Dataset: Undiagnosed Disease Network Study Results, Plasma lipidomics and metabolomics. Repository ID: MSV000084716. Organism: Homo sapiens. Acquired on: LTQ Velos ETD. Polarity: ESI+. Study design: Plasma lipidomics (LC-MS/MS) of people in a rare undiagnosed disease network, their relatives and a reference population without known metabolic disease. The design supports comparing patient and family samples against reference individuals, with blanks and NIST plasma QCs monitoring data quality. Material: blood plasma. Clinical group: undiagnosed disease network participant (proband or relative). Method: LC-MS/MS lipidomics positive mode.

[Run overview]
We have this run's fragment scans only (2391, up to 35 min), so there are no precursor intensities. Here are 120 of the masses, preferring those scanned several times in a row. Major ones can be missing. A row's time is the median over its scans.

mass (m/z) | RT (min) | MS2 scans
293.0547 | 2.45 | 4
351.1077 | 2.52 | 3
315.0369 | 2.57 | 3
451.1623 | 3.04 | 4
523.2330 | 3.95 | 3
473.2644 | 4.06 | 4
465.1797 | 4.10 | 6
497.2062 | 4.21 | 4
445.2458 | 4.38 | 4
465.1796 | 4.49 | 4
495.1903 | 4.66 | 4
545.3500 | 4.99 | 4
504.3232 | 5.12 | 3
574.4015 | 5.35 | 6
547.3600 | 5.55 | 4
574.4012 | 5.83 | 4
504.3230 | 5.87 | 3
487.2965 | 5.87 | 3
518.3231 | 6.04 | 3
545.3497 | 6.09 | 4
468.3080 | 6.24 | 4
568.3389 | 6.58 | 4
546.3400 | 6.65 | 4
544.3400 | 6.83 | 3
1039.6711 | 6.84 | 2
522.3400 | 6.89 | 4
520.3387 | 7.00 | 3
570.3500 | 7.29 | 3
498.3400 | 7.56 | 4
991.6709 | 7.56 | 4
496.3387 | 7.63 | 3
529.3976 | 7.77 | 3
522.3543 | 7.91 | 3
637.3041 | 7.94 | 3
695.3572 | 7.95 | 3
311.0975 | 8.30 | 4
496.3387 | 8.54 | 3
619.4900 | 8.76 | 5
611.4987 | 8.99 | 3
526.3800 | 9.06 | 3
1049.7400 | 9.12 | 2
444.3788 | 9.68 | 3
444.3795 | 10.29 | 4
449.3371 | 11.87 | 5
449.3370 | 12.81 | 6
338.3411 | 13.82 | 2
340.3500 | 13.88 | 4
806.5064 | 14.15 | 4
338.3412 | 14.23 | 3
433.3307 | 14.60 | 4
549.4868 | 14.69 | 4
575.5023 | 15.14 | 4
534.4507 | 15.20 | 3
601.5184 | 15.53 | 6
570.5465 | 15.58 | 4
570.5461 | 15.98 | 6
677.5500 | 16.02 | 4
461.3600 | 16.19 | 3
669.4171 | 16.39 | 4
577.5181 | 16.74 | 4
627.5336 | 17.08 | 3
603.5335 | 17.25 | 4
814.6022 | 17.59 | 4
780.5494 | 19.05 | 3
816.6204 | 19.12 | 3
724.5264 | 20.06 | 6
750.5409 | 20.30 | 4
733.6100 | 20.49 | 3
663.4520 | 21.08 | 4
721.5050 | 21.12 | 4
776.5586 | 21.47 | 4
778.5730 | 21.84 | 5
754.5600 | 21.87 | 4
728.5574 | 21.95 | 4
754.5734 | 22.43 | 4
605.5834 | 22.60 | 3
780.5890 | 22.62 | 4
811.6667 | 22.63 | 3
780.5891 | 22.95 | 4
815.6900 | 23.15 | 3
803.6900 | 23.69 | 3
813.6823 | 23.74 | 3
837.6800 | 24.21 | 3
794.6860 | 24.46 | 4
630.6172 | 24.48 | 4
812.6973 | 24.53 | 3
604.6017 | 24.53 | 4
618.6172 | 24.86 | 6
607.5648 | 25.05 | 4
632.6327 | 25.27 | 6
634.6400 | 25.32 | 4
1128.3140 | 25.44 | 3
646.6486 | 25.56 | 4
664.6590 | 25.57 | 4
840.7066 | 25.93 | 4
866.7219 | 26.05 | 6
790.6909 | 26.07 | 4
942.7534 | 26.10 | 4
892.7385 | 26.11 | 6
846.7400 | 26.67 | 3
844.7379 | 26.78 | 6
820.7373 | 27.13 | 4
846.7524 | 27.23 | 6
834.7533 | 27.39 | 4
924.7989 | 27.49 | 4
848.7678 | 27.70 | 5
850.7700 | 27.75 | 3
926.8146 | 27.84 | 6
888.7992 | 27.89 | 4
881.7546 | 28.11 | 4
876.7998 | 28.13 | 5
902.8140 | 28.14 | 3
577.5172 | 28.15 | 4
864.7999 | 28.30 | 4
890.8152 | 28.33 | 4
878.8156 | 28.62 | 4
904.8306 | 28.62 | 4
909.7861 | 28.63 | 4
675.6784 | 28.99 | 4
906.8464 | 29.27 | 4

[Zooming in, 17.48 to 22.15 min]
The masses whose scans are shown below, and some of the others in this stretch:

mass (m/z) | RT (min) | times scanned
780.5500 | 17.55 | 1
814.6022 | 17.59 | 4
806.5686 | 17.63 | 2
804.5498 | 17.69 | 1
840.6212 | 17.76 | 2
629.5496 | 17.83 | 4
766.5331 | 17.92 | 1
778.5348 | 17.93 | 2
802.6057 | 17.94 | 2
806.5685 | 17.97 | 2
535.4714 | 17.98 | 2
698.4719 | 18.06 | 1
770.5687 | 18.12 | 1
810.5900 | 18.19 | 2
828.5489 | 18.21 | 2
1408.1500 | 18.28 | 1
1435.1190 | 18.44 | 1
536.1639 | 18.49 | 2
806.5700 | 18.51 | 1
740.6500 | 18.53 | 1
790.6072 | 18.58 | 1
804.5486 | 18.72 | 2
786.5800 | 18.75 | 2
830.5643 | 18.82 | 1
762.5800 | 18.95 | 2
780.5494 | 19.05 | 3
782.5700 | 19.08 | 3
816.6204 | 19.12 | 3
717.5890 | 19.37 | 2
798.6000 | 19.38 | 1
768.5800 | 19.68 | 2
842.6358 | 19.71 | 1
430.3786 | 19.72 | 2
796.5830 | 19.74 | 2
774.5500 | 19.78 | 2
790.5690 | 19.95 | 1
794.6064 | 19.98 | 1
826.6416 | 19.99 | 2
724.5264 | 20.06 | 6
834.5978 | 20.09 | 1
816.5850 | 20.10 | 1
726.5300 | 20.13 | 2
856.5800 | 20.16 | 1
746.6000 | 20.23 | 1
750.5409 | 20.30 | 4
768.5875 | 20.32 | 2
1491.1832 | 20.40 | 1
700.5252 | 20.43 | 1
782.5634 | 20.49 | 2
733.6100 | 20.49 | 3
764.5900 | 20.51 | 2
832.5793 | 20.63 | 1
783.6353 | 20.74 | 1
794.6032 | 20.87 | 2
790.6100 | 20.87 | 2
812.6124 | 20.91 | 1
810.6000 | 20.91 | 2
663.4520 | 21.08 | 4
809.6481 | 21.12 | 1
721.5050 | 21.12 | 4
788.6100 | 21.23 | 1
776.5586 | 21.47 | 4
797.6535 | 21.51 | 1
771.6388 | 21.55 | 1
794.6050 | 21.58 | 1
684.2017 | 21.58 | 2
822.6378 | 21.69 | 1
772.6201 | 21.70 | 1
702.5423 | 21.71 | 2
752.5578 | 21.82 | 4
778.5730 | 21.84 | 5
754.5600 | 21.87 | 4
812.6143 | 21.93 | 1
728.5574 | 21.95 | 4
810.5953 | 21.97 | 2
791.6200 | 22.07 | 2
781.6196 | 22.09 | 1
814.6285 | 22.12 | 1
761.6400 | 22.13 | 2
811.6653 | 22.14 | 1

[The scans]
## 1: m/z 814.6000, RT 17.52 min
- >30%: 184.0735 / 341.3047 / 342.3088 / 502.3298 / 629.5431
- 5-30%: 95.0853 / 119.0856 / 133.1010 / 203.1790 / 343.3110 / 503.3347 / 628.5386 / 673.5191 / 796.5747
By mass alone: 133.1010 C10H13+, 119.0856 C9H11+, 95.0853 C7H11+.

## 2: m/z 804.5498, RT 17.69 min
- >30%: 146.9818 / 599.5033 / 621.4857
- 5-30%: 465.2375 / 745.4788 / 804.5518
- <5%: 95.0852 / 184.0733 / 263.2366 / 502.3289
Likely formula C44H80NO8P ([M+Na]+, ion C44H80NNaO8P+). Estimated probability 0.94. Likely class: Glycerophospholipids.
Assigned peaks: 804.5518: C44H80NNaO8P+ (precursor); 745.4788: C41H71NaO8P+; 599.5033: C39H67O4+; 465.2375: C23H39NaO6P+; 146.9818: C2H5NaO4P+

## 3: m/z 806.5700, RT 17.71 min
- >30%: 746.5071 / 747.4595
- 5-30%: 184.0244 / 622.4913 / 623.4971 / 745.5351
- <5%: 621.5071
Best ion formula, uncertain: C46H81NO8P+. A better scan would help confirm this.

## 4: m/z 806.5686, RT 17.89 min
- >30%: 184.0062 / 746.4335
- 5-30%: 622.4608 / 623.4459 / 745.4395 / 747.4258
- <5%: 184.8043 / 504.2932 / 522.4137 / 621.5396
Best ion formula, uncertain: C46H81NO8P+.

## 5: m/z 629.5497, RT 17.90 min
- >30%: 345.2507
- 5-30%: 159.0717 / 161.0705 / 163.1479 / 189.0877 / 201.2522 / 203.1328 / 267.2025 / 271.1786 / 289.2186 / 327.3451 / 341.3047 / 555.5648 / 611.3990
Best ion formula, uncertain: C41H73O4+. Some main peaks are unassigned, so the spectrum may be mixed.

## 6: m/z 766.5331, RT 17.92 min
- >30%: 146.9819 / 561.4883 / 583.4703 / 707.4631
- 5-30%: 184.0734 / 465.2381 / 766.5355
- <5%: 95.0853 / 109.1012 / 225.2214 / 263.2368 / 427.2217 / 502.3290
Likely formula C41H78NO8P ([M+Na]+, ion C41H78NNaO8P+). Estimated probability 0.99. Likely class: Glycerophospholipids.
Assigned peaks: 766.5355: C41H78NNaO8P+ (precursor); 707.4631: C38H69NaO8P+; 561.4883: C36H65O4+; 465.2381: C23H39NaO6P+; 146.9819: C2H5NaO4P+

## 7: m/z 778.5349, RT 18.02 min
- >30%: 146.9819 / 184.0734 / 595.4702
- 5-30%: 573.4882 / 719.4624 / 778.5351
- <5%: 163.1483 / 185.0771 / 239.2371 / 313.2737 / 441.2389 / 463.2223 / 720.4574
Best ion formula, uncertain: C42H78NNaO8P+. Estimated probability 0.51. Likely class: Glycerophospholipids.
Assigned peaks: 778.5351: C42H78NNaO8P+ (precursor); 719.4624: C39H69NaO8P+; 573.4882: C37H65O4+; 463.2223: C23H37NaO6P+; 146.9819: C2H5NaO4P+

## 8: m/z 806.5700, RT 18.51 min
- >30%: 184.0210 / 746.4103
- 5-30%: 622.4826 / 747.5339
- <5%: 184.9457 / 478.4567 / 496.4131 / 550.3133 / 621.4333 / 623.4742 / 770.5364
Best ion formula, uncertain: C46H81NO8P+. A better scan would help confirm this.

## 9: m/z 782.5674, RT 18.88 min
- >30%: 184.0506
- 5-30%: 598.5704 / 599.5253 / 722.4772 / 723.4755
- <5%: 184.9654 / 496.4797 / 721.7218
Best ion formula, uncertain: C44H81NO8P+. A better scan would help confirm this.

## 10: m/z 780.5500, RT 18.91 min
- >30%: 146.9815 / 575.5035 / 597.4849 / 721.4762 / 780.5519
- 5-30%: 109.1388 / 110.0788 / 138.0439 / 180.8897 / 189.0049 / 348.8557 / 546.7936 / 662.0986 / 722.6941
Likely formula C42H80NO8P ([M+Na]+, ion C42H80NNaO8P+). Estimated probability 0.80. Likely class: Glycerophospholipids.
Assigned peaks: 780.5519: C42H80NNaO8P+ (precursor); 721.4762: C39H71NaO8P+; 575.5035: C37H67O4+; 146.9815: C2H5NaO4P+

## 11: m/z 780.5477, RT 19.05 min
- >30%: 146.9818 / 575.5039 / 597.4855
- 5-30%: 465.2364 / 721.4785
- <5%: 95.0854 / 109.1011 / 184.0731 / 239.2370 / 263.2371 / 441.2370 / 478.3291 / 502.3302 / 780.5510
Likely formula C42H80NO8P ([M+Na]+, ion C42H80NNaO8P+). Estimated probability 0.83. Likely class: Glycerophospholipids.
Assigned peaks: 780.5510: C42H80NNaO8P+ (precursor); 721.4785: C39H71NaO8P+; 575.5039: C37H67O4+; 465.2364: C23H39NaO6P+; 146.9818: C2H5NaO4P+

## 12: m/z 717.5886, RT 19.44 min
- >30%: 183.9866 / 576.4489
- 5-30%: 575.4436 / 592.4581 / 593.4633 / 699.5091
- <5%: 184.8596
Best ion formula, uncertain: C40H82N2O6P+.

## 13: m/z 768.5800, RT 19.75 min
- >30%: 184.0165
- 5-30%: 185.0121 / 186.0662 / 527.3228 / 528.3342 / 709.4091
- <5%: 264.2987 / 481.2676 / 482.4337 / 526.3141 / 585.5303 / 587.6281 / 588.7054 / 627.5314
A weak lead: PC 36:3, C44H82NO8P, [M+H-H2O]+. The selected precursor is its M+2 isotope peak. Estimated probability 0.51.

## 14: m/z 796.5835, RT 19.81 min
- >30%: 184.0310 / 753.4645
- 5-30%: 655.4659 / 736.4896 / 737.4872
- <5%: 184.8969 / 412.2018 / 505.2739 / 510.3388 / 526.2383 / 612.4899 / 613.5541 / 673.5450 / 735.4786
Best ion formula, uncertain: C45H83NO8P+.

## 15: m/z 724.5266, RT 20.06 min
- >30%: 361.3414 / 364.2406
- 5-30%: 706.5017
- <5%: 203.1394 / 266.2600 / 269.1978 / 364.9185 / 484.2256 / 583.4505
Best ion formula, uncertain: C41H75NO7P+. Estimated probability 0.83. Likely class: Glycerophospholipids. A better scan would help confirm this.

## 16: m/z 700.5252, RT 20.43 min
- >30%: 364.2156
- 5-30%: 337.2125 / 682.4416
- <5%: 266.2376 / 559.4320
Likely the lipid PE 34:1 (C39H76NO8P, [M+H-H2O]+). A better scan would help confirm this. Estimated probability 0.73.
Assigned peaks: 364.2156: C21H33O3P+•

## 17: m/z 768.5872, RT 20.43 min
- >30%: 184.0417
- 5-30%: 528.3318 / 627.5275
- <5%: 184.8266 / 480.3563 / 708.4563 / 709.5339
Best ion formula, uncertain: C44H83NO7P+. A better scan would help confirm this. Some main peaks are unassigned, so the spectrum may be mixed.

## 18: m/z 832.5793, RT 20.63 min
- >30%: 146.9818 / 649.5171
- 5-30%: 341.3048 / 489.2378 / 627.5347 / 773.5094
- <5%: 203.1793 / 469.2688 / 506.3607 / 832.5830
A weak lead: PC 38:4, C46H84NO8P, [M+Na]+. Estimated probability 0.50.
Assigned peaks: 832.5830: C46H84NNaO8P+ (precursor); 773.5094: C43H75NaO8P+; 627.5347: C41H71O4+; 489.2378: C25H39NaO6P+; 341.3048: C21H41O3+; 146.9818: C2H5NaO4P+

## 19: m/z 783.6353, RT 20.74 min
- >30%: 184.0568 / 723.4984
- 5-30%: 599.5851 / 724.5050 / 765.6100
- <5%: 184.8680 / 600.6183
Best ion formula, uncertain: C45H88N2O6P+. A better scan would help confirm this. Some main peaks are unassigned, so the spectrum may be mixed.

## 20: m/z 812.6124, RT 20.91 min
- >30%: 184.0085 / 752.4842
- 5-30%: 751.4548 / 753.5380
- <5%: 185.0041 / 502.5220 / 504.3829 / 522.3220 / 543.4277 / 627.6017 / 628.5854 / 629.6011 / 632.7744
Best ion formula, uncertain: C44H88NNaO8P+.

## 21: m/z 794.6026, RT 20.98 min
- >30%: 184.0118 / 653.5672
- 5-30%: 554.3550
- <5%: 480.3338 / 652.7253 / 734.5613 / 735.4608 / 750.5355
Best ion formula, uncertain: C46H85NO7P+. A better scan would help confirm this.

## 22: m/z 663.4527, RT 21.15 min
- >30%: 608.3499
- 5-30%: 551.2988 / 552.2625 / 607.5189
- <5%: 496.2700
Composition C42H64O4P+; not identified further. A better scan would help confirm this. Some main peaks are unassigned, so the spectrum may be mixed.

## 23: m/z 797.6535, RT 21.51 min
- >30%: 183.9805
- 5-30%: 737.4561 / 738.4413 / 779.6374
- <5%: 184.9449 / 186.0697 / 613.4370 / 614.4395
Best ion formula, uncertain: C46H90N2O6P+. A better scan would help confirm this.

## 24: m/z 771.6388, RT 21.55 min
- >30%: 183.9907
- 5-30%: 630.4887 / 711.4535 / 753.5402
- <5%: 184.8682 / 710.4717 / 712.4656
Best ion formula, uncertain: C44H88N2O6P+. A better scan would help confirm this.

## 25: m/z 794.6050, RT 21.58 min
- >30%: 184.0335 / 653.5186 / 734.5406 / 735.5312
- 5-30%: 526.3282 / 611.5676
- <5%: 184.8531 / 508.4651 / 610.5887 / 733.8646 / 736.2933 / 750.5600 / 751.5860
Best ion formula, uncertain: C46H85NO7P+.

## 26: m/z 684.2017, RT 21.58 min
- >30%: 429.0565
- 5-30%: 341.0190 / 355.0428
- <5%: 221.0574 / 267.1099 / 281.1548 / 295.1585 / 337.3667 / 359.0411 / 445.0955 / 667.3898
Likely siloxane background ion. A better scan would help confirm this. Estimated probability 0.93.

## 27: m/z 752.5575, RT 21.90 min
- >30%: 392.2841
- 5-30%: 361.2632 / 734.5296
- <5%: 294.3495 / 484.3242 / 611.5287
Best ion formula, uncertain: C43H79NO7P+. Estimated probability 0.88. Likely class: Glycerophospholipids.

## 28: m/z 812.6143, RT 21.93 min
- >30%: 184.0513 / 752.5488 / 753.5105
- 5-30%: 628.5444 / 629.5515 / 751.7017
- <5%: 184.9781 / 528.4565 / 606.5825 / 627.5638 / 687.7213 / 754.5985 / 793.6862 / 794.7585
Best ion formula, uncertain: C46H87NO8P+. A better scan would help confirm this. Some main peaks are unassigned, so the spectrum may be mixed.

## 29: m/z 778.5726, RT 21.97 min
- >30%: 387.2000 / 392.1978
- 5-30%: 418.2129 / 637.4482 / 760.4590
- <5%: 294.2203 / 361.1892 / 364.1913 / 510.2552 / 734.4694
Composition C45H81NO7P+; not identified further. Estimated probability 0.96. Likely class: Glycerophospholipids. A better scan would help confirm this.
Assigned peaks: 418.2129: C23H33NO4P+; 392.1978: C21H31NO4P+

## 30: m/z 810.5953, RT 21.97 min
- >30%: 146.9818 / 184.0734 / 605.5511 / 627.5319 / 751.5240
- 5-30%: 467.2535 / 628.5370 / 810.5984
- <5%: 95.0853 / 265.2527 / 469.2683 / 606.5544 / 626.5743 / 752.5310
Composition C44H86NNaO8P+; not identified further. A better scan would help confirm this. Estimated probability 0.92.
Assigned peaks: 810.5984: C44H86NNaO8P+ (precursor); 751.5240: C41H77NaO8P+; 627.5319: C39H72NaO4+; 605.5511: C39H73O4+; 467.2535: C23H41NaO6P+; 146.9818: C2H5NaO4P+

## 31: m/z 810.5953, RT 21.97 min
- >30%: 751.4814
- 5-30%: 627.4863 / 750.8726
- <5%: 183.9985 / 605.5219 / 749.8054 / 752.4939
Composition C44H86NNaO8P+; not identified further. A better scan would help confirm this. Some main peaks are unassigned, so the spectrum may be mixed.

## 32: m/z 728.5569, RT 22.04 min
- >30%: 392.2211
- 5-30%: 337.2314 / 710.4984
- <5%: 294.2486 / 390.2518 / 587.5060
Best ion formula, uncertain: C41H79NO7P+. A better scan would help confirm this.

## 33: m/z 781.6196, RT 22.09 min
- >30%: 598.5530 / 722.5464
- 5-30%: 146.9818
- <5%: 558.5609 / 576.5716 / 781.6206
Likely formula C43H87N2O6P ([M+Na]+, ion C43H87N2NaO6P+). Estimated probability 0.94. Likely class: Sphingolipids.
Assigned peaks: 781.6206: C43H87N2NaO6P+ (precursor); 722.5464: C40H78NNaO6P+; 598.5530: C38H73NNaO2+; 146.9818: C2H5NaO4P+

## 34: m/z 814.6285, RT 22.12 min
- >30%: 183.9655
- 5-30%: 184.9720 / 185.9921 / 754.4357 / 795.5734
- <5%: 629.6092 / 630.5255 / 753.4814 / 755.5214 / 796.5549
Best ion formula, uncertain: C46H89NO8P+. A better scan would help confirm this.

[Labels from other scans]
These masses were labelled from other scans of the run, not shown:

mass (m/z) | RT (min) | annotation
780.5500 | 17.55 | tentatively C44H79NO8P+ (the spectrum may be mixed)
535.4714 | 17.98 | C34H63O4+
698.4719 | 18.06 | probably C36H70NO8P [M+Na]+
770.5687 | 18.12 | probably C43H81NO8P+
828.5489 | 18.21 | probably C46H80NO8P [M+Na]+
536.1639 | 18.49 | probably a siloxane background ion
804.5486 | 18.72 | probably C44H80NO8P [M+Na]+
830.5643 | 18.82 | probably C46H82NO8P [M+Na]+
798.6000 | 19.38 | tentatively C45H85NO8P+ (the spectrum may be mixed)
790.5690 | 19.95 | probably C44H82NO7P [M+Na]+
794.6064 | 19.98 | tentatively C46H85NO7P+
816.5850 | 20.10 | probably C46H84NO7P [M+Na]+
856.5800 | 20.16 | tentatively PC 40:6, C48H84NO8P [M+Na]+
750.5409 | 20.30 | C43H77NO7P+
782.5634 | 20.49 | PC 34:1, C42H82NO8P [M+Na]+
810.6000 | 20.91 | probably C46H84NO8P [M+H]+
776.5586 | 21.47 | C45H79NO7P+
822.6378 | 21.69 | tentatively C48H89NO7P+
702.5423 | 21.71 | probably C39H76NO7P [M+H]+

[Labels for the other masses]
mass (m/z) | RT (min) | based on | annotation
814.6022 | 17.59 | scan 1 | unknown
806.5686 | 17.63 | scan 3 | tentatively C46H81NO8P+
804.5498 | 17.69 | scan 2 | probably C44H80NO8P [M+Na]+
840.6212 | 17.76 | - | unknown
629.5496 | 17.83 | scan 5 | tentatively C41H73O4+ (the spectrum may be mixed)
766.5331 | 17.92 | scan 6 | probably C41H78NO8P [M+Na]+
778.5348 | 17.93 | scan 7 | tentatively C42H78NNaO8P+
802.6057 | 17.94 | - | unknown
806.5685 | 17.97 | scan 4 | tentatively C46H81NO8P+
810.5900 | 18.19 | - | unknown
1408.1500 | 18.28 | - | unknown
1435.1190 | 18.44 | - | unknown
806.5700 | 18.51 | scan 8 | tentatively C46H81NO8P+
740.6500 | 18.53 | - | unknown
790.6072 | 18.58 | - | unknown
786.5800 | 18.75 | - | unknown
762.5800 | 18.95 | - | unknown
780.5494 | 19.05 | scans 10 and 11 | probably C42H80NO8P [M+Na]+
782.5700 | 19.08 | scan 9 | tentatively C44H81NO8P+
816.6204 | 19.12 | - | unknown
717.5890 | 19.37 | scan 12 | tentatively C40H82N2O6P+
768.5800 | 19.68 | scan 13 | perhaps an isotope peak of C44H81NO7P+
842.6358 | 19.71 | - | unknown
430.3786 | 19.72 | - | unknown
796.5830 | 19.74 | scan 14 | tentatively C45H83NO8P+
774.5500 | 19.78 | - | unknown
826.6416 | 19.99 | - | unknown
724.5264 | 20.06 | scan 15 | tentatively C41H75NO7P+
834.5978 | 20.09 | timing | probably [M+H]+ of the molecule that gives 856.5800 (tentatively PC 40:6)
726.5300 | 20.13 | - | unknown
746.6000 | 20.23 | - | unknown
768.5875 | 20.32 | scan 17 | tentatively C44H83NO7P+ (the spectrum may be mixed)
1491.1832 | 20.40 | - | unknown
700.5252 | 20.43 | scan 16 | likely PE 34:1, C39H76NO8P [M+H-H2O]+
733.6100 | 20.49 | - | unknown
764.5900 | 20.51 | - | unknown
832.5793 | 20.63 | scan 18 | tentatively PC 38:4, C46H84NO8P [M+Na]+
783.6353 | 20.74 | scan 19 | tentatively C45H88N2O6P+ (the spectrum may be mixed)
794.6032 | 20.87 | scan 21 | tentatively C46H85NO7P+
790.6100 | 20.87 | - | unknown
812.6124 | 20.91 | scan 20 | tentatively C44H88NNaO8P+
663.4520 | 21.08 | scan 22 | probably C42H64O4P+ (the spectrum may be mixed)
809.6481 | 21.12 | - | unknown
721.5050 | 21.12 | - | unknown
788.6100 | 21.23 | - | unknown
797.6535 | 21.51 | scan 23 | tentatively C46H90N2O6P+
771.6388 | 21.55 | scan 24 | tentatively C44H88N2O6P+
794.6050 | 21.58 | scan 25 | tentatively C46H85NO7P+
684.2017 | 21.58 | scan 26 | probably a siloxane background ion
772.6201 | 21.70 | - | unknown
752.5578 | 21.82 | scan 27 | tentatively C43H79NO7P+
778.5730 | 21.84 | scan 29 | probably C45H81NO7P+
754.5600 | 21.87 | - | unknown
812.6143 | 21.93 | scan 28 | tentatively C46H87NO8P+ (the spectrum may be mixed)
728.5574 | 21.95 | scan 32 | tentatively C41H79NO7P+
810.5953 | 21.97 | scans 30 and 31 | probably C44H86NNaO8P+
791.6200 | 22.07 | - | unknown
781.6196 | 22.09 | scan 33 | probably C43H87N2O6P [M+Na]+
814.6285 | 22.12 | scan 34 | tentatively C46H89NO8P+
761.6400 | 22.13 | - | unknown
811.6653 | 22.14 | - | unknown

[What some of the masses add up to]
- At 20.16 min, 2 masses probably come from one molecule, tentatively PC 40:6 (C48H84NO8P): 856.5800 [M+Na]+ and 834.5978 [M+H]+.